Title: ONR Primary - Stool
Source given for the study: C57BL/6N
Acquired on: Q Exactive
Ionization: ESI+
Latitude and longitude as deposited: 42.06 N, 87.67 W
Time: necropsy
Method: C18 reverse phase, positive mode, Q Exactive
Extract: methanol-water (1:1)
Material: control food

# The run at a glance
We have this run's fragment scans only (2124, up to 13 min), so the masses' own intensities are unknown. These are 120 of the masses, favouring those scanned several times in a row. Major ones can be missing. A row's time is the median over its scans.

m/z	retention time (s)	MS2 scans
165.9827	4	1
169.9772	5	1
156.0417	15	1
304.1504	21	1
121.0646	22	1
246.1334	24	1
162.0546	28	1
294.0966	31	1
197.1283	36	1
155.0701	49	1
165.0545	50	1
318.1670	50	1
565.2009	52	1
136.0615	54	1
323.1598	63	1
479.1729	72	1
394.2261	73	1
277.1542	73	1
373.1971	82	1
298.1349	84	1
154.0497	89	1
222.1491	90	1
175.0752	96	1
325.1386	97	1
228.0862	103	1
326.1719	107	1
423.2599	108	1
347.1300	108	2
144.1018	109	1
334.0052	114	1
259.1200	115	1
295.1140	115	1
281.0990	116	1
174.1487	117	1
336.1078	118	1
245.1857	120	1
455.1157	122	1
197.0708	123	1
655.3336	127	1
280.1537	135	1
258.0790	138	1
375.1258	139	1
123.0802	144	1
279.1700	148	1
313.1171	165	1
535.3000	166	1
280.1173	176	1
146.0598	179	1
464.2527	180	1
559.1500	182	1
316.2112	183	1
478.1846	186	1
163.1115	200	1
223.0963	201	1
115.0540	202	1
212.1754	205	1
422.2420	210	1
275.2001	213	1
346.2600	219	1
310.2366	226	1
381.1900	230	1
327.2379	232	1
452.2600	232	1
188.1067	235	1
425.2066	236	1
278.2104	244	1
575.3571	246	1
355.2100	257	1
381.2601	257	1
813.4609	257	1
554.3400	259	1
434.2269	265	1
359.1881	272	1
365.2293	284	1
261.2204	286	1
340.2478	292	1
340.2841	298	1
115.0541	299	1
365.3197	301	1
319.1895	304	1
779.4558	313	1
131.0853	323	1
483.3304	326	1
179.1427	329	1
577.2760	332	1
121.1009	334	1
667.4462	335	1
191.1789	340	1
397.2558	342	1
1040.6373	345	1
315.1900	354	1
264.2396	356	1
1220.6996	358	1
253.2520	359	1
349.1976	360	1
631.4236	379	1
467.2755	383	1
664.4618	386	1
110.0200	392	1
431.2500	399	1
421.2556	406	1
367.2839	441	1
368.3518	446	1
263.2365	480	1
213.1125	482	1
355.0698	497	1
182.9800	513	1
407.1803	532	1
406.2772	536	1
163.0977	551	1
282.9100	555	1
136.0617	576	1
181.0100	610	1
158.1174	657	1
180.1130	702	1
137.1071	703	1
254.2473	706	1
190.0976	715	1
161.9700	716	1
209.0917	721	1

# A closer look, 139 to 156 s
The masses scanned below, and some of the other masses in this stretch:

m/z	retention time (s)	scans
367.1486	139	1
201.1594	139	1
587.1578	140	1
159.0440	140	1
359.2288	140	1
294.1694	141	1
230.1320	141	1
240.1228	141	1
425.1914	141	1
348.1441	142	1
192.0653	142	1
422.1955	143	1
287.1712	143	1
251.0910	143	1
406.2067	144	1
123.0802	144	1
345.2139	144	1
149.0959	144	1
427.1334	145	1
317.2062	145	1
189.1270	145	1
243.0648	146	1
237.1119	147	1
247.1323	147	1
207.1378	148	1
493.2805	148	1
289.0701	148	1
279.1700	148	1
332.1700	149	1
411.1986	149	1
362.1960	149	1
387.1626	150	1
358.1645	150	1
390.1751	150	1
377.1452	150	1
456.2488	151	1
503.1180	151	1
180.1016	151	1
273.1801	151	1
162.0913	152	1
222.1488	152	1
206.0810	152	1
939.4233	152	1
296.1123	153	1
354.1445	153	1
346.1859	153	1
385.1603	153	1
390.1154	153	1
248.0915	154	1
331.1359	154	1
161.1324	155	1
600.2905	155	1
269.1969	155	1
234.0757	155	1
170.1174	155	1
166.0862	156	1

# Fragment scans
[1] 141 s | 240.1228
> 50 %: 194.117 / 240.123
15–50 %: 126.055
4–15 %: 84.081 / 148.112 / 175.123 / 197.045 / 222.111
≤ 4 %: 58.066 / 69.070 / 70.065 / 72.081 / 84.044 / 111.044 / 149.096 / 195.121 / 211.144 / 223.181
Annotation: Ion C12H18NO4+, likely [M+H]+ of C12H17NO4; structure open. Confidence 0.96.

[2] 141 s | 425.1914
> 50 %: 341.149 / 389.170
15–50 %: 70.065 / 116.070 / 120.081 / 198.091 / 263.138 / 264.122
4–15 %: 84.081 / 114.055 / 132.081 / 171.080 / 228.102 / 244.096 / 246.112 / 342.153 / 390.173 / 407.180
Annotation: Ion C20H29N2O8+, likely [M+H]+ of C20H28N2O8; structure open. Confidence 0.96. Likely class: Carboxylic acids and derivatives.
Candidates for C20H28N2O8 [M+H]+, with the chance of each: 0.13 O=C(CNC(Cc1ccccc1)C(=O)N1CCCC1C(=O)O)C(O)C(O)C(O)CO (in silico) | 0.04 O=C(O)C1CCCN1C(=O)C(Cc1ccccc1)NCC1(O)OC(CO)C(O)C1O (in silico) | 0.83 none of these

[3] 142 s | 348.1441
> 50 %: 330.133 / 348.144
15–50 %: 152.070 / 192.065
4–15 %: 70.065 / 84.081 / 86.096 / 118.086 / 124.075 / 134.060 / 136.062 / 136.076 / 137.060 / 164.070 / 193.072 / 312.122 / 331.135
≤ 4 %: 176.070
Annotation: Ion C18H22NO6+, likely [M+H]+ of C18H21NO6; structure open. Confidence 0.77.

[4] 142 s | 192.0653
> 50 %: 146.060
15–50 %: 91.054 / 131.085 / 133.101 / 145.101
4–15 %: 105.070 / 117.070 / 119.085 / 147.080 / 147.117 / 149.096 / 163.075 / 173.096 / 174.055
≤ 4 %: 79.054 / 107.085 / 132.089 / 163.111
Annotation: Assigned product ions: 174.055 C10H8NO2+, 146.060 C9H8NO+, 117.070 C9H9+, 105.070 C8H9+, 91.054 C7H7+. Ion C10H10NO3+, likely [M+H]+ of C10H9NO3; structure open. Confidence 0.94.
Candidates for C10H9NO3 [M+H]+, with the chance of each: 0.36 5-hydroxyindole-3-acetic acid, O=C(O)Cc1c[nH]c2ccc(O)cc12 | 0.12 (2-oxo-2,3-dihydro-1H-indol-3-yl)acetic acid, O=C(O)CC1C(O)=Nc2ccccc21 | 0.52 none of these

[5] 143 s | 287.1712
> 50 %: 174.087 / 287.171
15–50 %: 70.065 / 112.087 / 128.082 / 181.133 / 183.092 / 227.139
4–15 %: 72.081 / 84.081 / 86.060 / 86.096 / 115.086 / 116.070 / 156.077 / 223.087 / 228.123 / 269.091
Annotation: Assigned ions: 227.139 C11H19N2O3+, 174.087 C6H12N3O3+, 70.065 C4H8N+. Ion C12H23N4O4+, likely [M+H]+ of C12H22N4O4; structure open. Confidence 0.96. Likely class: Carboxylic acids and derivatives.

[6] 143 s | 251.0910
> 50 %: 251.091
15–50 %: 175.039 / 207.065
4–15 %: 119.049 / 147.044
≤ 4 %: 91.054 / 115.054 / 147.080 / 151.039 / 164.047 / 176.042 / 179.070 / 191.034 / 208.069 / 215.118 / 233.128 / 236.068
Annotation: Composition C13H15O5+; not identified further. Confidence 1.00. Likely class: Cinnamic acids and derivatives.

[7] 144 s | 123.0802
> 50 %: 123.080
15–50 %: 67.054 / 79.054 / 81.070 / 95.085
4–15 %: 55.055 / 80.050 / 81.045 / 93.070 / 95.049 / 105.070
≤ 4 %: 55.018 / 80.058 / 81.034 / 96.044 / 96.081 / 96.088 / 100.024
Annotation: Peaks explained: 95.085 C7H11+, 67.054 C5H7+. Composition C8H11O+; not identified further. Confidence 1.00.

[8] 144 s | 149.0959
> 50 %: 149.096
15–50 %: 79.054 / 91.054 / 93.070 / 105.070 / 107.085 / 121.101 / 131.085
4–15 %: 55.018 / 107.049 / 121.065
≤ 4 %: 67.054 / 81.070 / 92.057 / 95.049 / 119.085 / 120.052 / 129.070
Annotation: Composition C10H13O+; not identified further. Confidence 1.00.

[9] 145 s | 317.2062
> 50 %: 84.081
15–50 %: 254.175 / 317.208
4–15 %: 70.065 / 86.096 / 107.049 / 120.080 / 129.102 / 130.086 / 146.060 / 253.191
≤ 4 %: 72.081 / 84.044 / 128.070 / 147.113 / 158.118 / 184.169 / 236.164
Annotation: Best ion formula, uncertain: C15H29N2O5+. Confidence 0.83.
Candidates for C15H28N2O5 [M+H]+, with the chance of each: 0.34 9-[[(5S)-5-amino-5-carboxypentyl]amino]-9-oxononanoic acid, NC(CCCCNC(=O)CCCCCCCC(=O)O)C(=O)O | 0.08 9-[[(1S)-5-amino-1-carboxypentyl]amino]-9-oxononanoic acid, NCCCCC(NC(=O)CCCCCCCC(=O)O)C(=O)O (in silico) | 0.58 none of these

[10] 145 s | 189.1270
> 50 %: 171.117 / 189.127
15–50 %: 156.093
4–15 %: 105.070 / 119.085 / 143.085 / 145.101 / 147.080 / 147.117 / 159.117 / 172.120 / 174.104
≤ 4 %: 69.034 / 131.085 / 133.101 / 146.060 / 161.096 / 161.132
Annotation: Composition C13H17O+; not identified further. Confidence 1.00.

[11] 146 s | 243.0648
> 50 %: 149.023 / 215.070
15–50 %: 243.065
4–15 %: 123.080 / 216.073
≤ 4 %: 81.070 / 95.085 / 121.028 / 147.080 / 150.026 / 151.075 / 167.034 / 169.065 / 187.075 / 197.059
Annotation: Composition C14H11O4+; not identified further. Confidence 1.00.

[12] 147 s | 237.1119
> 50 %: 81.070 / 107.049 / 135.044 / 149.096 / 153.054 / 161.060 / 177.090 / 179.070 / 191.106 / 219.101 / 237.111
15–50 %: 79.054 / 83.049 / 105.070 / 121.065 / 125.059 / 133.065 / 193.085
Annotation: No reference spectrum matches. No confident formula. Precursor loses H2O to 219.101, CH2O2 to 191.106, C2H4O2 to 177.090, C5H8O4 to 105.070. Low-mass fragments fit 153.054 C8H9O3+, 149.096 C10H13O+, 107.049 C7H7O+, 83.049 C5H7O+, 81.070 C6H9+.

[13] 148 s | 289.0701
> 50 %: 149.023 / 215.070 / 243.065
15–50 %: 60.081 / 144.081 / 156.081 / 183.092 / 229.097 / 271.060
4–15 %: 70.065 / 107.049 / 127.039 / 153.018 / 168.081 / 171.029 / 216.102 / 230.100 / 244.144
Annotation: Ion C15H13O6+, likely [M+H]+ of C15H12O6; structure open. Confidence 0.94.
Candidates for C15H12O6 [M+H]+, with the chance of each: 0.17 Dihydrokaempferol, O=C1c2c(O)cc(O)cc2OC(c2ccc(O)cc2)C1O | 0.06 Maesopsin, O=C1c2c(O)cc(O)cc2OC1(O)Cc1ccc(O)cc1 | 0.05 3,3,5,7-tetrahydroxy-2-phenyl-2H-chromen-4-one, O=C1c2c(O)cc(O)cc2OC(c2ccccc2)C1(O)O | 0.72 none of these

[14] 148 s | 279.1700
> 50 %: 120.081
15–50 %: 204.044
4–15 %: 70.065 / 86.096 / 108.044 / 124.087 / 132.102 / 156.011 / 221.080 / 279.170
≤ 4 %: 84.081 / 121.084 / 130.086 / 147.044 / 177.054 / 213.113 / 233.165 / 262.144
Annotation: Ion C15H23N2O3+, likely [M+H]+ of C15H22N2O3; structure open. Confidence 0.98. Likely class: Carboxylic acids and derivatives.
Candidates for C15H22N2O3 [M+H]+, with the chance of each: 0.06 H-Phe-Leu-OH, CC(C)CC(NC(=O)C(N)Cc1ccccc1)C(=O)O | 0.04 Phenylalanylisoleucine, CCC(C)C(NC(=O)C(N)Cc1ccccc1)C(=O)O | 0.90 none of these

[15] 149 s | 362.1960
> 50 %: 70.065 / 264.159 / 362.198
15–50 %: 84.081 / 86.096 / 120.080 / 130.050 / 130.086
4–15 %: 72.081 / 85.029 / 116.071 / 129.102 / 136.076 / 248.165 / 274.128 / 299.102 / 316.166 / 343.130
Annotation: Best ion formula, uncertain: C20H28NO5+. Confidence 0.79.

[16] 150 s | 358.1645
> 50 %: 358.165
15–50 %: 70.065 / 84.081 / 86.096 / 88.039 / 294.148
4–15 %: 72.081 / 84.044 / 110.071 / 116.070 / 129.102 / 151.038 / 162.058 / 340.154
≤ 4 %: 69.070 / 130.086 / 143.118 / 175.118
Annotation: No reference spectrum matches. No confident formula. Precursor loses H2O to 340.154, CH2O2 + H2O to 294.148. Low-mass fragments fit 88.039 C3H6NO2+, 86.096 C5H12N+, 84.081 C5H10N+, 72.081 C4H10N+, 70.065 C4H8N+.

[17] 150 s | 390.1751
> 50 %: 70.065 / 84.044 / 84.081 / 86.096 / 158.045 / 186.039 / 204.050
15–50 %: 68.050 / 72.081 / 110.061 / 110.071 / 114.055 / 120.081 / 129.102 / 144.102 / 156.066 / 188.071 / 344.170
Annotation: Fragment formulas: 204.050 C7H10NO6+, 186.039 C7H8NO5+, 158.045 C6H8NO4+, 70.065 C4H8N+. Best ion formula, uncertain: C17H28NO9+. Confidence 0.52.

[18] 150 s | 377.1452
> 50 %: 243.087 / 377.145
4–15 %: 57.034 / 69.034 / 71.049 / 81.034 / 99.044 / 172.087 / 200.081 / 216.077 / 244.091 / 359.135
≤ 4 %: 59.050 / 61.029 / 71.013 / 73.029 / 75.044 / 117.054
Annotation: C17H20N4O6, seen as [M+H]+. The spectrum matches Riboflavin, Cc1cc2nc3c(=O)[nH]c(=O)nc-3n(CC(O)C(O)C(O)CO)c2cc1C (MSI level 2).

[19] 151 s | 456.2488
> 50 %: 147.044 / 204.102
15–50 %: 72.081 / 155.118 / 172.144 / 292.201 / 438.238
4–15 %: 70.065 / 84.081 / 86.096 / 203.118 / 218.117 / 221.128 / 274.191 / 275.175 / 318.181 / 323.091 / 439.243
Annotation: Composition C25H34N3O5+; not identified further. Confidence 0.92.

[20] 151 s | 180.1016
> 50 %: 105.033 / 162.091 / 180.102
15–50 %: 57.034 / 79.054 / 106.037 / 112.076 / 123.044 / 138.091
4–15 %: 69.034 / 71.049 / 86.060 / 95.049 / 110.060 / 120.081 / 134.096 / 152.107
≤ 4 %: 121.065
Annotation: Composition C10H14NO2+; not identified further. Confidence 1.00.

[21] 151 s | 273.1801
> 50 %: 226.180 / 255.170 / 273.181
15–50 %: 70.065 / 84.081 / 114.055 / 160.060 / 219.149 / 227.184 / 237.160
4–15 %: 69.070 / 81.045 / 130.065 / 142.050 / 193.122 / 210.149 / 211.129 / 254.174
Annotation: Best ion formula, uncertain: C13H25N2O4+. Confidence 0.56.

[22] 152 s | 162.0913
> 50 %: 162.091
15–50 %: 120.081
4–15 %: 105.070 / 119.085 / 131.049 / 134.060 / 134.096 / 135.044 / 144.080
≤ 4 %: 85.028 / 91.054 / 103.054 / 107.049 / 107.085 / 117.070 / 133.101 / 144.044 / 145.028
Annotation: Composition C10H12NO+; not identified further. Confidence 0.99.

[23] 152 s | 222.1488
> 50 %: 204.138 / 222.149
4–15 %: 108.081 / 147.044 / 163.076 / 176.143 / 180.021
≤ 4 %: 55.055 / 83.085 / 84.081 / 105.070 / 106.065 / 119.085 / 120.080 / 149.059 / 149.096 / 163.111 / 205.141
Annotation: Fragments: 204.138 C13H18NO+, 176.143 C12H18N+, 163.076 C10H11O2+, 108.081 C7H10N+. Composition C13H20NO2+; not identified further. Confidence 0.96.

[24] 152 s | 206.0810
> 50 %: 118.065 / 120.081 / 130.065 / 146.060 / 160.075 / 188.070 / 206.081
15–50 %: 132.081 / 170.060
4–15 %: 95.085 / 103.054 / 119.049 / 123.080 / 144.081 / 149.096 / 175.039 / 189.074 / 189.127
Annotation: Neutral losses: H2O (water) to 188.070, H4O2 (two waters) to 170.060, CH2O2 (formic acid (or H2O + CO)) to 160.075. Marker ions: 130.065 indolylmethyl (quinolinium). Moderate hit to Indolelactic acid, O=C(O)C(O)Cc1c[nH]c2ccccc12; C11H11NO3 as [M+H]+. The formula is firmer than the structure.

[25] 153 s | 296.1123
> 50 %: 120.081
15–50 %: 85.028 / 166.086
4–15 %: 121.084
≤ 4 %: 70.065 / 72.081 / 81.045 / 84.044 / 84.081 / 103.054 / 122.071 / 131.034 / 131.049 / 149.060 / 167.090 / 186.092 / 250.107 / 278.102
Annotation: Ion C14H18NO6+, likely [M+H]+ of C14H17NO6; structure open. Confidence 0.99. Likely class: Carboxylic acids and derivatives.
Candidates for C14H17NO6 [M+H]+, with the chance of each: 0.20 O=C(CCC(O)C(=O)O)NC(Cc1ccccc1)C(=O)O (in silico) | 0.03 2-[[(1R)-1-carboxy-2-phenylethyl]amino]pentanedioic acid, O=C(O)CCC(NC(Cc1ccccc1)C(=O)O)C(=O)O | 0.77 none of these

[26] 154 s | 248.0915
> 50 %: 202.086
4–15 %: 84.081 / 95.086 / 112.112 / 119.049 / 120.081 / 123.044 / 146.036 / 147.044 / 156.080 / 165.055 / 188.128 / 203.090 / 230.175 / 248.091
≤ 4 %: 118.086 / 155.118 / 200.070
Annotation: Ion C13H14NO4+, likely [M+H]+ of C13H13NO4; structure open. Confidence 0.81.
Candidates for C13H13NO4 [M+H]+, with the chance of each: 0.22 2-(but-2-ynoylamino)-3-(4-hydroxyphenyl)propanoic acid, CC#CC(=O)NC(Cc1ccc(O)cc1)C(=O)O | 0.78 none of these

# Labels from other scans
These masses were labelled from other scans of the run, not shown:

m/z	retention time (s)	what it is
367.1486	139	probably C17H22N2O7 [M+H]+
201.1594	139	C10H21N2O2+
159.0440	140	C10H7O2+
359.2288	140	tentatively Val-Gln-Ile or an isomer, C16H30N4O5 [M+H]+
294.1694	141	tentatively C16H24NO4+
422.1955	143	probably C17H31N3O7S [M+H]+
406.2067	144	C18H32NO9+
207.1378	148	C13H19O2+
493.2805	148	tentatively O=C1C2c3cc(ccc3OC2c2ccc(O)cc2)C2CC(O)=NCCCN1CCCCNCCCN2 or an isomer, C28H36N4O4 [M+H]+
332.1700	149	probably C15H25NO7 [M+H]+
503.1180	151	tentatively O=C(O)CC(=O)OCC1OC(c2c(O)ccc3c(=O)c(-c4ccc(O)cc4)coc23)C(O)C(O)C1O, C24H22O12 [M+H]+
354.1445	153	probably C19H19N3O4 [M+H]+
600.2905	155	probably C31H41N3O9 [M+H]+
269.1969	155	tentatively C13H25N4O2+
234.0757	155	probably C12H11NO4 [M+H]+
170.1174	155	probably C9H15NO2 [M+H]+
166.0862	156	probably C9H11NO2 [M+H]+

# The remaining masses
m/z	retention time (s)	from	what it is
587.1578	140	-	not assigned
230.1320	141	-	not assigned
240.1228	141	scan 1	probably C12H17NO4 [M+H]+
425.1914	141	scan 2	probably C20H28N2O8 [M+H]+
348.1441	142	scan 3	probably C18H21NO6 [M+H]+
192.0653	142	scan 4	probably C10H9NO3 [M+H]+
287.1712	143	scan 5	probably C12H22N4O4 [M+H]+
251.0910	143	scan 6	C13H15O5+
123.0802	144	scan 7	C8H11O+
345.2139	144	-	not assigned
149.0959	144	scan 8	C10H13O+
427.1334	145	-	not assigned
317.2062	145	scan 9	tentatively C15H29N2O5+
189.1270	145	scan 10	C13H17O+
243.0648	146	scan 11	C14H11O4+
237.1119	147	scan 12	not assigned
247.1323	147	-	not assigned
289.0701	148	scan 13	probably C15H12O6 [M+H]+
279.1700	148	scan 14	probably C15H22N2O3 [M+H]+
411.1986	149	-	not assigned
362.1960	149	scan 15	tentatively C20H28NO5+
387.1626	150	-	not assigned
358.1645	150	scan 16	not assigned
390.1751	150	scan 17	tentatively C17H28NO9+
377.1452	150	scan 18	putatively Riboflavin, C17H20N4O6 [M+H]+
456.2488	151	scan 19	C25H34N3O5+
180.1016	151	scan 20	C10H14NO2+
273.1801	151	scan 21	tentatively C13H25N2O4+
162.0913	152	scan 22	C10H12NO+
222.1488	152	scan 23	C13H20NO2+
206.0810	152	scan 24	tentatively Indolelactic acid or an isomer, C11H11NO3 [M+H]+
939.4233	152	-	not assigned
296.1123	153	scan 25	probably C14H17NO6 [M+H]+
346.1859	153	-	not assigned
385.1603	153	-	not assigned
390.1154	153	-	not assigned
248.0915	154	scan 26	probably C13H13NO4 [M+H]+
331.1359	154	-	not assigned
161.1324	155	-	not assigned